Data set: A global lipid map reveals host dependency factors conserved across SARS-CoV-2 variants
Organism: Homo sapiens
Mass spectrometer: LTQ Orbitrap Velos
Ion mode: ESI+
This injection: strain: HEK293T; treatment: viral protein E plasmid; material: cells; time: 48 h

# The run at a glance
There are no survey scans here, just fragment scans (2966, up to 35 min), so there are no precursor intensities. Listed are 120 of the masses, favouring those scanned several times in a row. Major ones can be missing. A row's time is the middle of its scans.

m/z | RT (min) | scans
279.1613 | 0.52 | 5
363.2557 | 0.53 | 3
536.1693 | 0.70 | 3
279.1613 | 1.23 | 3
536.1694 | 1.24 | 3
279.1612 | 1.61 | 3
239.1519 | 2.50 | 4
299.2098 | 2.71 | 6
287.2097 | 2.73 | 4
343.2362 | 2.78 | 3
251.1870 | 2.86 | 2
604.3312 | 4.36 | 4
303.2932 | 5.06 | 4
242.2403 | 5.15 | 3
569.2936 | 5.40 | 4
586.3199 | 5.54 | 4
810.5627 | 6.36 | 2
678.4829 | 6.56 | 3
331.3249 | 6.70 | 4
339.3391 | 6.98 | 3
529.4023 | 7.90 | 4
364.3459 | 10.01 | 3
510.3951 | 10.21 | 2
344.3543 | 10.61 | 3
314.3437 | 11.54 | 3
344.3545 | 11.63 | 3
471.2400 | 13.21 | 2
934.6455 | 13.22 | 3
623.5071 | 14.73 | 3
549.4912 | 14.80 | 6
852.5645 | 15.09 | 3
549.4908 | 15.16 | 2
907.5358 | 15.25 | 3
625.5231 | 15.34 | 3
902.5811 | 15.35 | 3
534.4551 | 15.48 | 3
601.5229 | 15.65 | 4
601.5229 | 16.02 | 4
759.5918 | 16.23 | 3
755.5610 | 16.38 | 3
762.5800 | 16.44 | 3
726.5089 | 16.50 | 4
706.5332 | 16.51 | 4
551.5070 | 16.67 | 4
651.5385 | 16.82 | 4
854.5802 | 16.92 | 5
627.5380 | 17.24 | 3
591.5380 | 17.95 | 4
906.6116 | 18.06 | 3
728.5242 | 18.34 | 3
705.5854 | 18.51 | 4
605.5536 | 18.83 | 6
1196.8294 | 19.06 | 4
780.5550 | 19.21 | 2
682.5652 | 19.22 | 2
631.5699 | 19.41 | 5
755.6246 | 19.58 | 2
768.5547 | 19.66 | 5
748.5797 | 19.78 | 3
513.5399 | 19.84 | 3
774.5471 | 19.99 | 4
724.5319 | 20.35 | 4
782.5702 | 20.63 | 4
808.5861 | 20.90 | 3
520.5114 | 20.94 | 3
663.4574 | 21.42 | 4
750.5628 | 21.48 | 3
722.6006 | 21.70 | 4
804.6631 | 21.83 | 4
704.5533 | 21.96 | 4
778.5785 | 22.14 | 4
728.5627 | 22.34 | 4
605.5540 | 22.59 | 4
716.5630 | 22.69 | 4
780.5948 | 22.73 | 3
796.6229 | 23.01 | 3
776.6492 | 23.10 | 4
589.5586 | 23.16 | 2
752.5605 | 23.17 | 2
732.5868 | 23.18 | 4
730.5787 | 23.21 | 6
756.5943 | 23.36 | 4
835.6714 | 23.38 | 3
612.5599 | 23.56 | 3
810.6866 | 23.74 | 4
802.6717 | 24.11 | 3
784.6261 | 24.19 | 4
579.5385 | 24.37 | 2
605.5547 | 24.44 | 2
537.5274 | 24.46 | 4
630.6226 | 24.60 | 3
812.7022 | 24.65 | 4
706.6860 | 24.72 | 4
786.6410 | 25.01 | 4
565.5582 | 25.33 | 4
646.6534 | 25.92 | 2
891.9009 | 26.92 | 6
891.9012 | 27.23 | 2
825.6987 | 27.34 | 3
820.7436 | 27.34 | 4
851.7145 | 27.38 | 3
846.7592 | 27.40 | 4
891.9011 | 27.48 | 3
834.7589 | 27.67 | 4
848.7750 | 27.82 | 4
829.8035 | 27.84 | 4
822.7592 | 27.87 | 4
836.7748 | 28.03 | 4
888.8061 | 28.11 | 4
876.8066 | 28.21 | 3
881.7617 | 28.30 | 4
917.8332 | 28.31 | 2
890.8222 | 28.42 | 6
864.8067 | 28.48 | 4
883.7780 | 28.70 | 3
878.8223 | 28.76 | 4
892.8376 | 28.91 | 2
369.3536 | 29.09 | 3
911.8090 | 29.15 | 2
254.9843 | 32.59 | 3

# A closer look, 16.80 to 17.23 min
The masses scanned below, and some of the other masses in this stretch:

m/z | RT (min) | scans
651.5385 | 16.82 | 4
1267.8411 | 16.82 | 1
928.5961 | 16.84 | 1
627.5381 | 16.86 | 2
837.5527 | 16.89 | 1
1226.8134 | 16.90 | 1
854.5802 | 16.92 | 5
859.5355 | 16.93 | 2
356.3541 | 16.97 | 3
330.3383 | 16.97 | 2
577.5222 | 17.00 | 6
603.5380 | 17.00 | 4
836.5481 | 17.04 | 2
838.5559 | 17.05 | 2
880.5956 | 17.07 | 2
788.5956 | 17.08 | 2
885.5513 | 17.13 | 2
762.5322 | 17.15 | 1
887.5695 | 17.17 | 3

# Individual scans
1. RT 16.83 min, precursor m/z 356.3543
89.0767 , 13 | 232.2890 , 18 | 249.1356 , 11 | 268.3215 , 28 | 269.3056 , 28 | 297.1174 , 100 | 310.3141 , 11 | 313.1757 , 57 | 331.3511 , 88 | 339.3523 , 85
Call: Ion formula probably C22H46NO2+. Much of the strong signal is not assigned to this ion.

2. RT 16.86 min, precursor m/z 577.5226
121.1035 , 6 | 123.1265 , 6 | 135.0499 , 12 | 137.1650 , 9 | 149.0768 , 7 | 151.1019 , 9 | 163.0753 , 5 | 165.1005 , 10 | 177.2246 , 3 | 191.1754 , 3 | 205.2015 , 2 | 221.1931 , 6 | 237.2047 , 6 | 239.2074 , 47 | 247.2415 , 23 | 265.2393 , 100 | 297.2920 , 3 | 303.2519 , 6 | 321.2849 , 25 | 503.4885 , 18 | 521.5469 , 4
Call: Ion formula probably C37H69O4+. This scan alone may not settle the call. Much of the strong signal is not assigned to this ion.

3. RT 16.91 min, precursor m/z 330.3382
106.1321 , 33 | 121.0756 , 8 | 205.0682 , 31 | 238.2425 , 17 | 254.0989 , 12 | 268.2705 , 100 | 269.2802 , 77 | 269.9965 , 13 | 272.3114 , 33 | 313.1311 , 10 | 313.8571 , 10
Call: Ion formula probably C20H44NO2+. Much of the strong signal is not assigned to this ion.

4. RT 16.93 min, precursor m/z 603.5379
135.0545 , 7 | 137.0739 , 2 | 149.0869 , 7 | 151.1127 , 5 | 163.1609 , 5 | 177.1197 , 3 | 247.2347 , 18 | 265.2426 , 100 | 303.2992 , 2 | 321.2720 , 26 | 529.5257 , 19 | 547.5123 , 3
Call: Ion formula probably C39H71O4+. This scan alone may not settle the call. Much of the strong signal is not assigned to this ion.

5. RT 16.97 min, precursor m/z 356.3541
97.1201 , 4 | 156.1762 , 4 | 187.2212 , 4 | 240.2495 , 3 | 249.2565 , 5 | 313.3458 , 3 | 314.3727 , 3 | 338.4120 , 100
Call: Composition C22H46NO2+; not identified further. Much of the strong signal is not assigned to this ion.

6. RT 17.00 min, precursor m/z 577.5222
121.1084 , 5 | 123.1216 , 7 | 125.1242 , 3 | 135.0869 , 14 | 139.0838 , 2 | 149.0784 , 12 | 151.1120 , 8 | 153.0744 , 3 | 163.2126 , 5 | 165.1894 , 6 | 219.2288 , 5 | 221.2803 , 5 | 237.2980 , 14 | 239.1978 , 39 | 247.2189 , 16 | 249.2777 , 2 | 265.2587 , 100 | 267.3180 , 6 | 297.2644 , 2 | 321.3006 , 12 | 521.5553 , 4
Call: Composition C37H69O4+; not identified further. This scan alone may not settle the call. Much of the strong signal is not assigned to this ion.

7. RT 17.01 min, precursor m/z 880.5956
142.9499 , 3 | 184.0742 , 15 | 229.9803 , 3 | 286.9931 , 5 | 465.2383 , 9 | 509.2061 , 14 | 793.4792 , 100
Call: Ion formula probably C45H87NO13P+. This scan alone may not settle the call.

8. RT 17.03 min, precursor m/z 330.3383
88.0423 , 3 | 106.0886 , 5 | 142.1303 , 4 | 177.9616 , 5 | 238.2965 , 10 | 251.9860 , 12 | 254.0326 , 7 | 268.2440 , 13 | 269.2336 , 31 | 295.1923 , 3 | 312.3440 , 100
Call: Ion formula probably C20H44NO2+. Much of the strong signal is not assigned to this ion.

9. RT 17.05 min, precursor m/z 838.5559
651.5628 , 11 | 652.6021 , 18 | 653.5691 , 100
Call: Ion formula probably C46H79NO10P+. The selected precursor is its M+2 isotope peak.

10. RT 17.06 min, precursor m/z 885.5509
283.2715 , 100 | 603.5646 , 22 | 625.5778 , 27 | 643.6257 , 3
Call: Ion formula probably C45H83NaO13P+. This scan alone may not settle the call. Much of the strong signal is not assigned to this ion.

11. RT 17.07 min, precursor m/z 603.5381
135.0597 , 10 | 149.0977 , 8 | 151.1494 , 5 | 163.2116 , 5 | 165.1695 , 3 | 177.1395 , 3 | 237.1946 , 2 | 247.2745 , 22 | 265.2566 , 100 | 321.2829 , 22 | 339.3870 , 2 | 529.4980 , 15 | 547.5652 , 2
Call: Ion formula probably C39H71O4+. Much of the strong signal is not assigned to this ion.

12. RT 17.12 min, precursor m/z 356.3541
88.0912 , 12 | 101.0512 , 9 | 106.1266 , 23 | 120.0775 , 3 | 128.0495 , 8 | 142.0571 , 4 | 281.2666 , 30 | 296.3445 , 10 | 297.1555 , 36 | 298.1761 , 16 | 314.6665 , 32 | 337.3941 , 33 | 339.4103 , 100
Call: Ion formula probably C22H46NO2+. Much of the strong signal is not assigned to this ion.

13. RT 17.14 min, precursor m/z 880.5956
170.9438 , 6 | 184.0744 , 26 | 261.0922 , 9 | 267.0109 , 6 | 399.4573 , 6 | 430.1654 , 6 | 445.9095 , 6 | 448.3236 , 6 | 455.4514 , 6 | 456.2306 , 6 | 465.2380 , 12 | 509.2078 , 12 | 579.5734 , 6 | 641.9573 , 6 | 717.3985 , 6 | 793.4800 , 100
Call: Ion formula probably C45H87NO13P+. This scan alone may not settle the call.

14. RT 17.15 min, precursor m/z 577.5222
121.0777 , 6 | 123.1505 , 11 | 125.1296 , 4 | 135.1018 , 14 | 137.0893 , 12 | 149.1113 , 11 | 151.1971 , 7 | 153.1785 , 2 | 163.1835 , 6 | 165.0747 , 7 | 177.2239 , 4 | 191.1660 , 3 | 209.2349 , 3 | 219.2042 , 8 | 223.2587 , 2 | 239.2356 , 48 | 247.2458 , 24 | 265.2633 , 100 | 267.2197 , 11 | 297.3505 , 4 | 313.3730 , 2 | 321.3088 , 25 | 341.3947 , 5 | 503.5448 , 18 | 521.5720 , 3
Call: Ion formula probably C37H69O4+. Much of the strong signal is not assigned to this ion.

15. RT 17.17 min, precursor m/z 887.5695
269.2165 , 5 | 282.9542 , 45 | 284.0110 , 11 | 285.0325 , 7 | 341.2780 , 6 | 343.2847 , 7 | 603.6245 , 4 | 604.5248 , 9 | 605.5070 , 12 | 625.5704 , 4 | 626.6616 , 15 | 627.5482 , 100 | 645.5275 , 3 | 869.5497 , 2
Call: Ion formula probably C47H84O13P+.

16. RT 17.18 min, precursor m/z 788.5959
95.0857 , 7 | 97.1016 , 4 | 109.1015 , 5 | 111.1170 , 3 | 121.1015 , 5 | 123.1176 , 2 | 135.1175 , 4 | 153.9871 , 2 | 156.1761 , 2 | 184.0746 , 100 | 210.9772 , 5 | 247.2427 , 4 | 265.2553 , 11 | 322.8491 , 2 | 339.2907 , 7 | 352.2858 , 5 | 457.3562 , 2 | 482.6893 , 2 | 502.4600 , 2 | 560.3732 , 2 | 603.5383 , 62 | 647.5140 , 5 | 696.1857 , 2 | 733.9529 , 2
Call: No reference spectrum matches. No confident formula. By mass alone: 121.1015 C9H13+, 109.1015 C8H13+, 95.0857 C7H11+.

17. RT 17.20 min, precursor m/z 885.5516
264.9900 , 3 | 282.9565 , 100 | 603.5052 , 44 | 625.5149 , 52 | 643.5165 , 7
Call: Ion formula probably C45H83NaO13P+.

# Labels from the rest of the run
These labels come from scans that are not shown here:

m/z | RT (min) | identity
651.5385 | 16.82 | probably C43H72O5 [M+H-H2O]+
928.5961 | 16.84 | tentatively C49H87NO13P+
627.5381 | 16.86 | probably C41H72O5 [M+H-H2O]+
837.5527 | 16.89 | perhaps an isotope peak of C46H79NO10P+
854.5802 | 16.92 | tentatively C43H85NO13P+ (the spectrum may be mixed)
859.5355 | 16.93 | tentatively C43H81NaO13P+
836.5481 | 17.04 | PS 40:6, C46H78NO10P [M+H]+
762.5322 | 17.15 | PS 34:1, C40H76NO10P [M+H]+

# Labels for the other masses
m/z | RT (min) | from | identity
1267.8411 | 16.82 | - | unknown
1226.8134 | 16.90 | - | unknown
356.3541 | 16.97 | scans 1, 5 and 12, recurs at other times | tentatively C22H46NO2+ (the spectrum may be mixed) (perhaps background, or a peak's tail)
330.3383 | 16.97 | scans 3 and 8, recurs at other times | tentatively C20H44NO2+ (the spectrum may be mixed) (perhaps background, or a peak's tail)
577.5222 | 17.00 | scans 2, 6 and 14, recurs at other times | tentatively C37H69O4+ (the spectrum may be mixed) (perhaps background, or a peak's tail)
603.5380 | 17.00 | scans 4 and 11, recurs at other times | tentatively C39H71O4+ (the spectrum may be mixed) (perhaps background, or a peak's tail)
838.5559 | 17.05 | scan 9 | perhaps an isotope peak of C46H79NO10P+
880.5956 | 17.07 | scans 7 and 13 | tentatively C45H87NO13P+
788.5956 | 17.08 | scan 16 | unknown
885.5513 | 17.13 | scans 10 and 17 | tentatively C45H83NaO13P+ (the spectrum may be mixed)
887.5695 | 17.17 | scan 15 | tentatively C47H84O13P+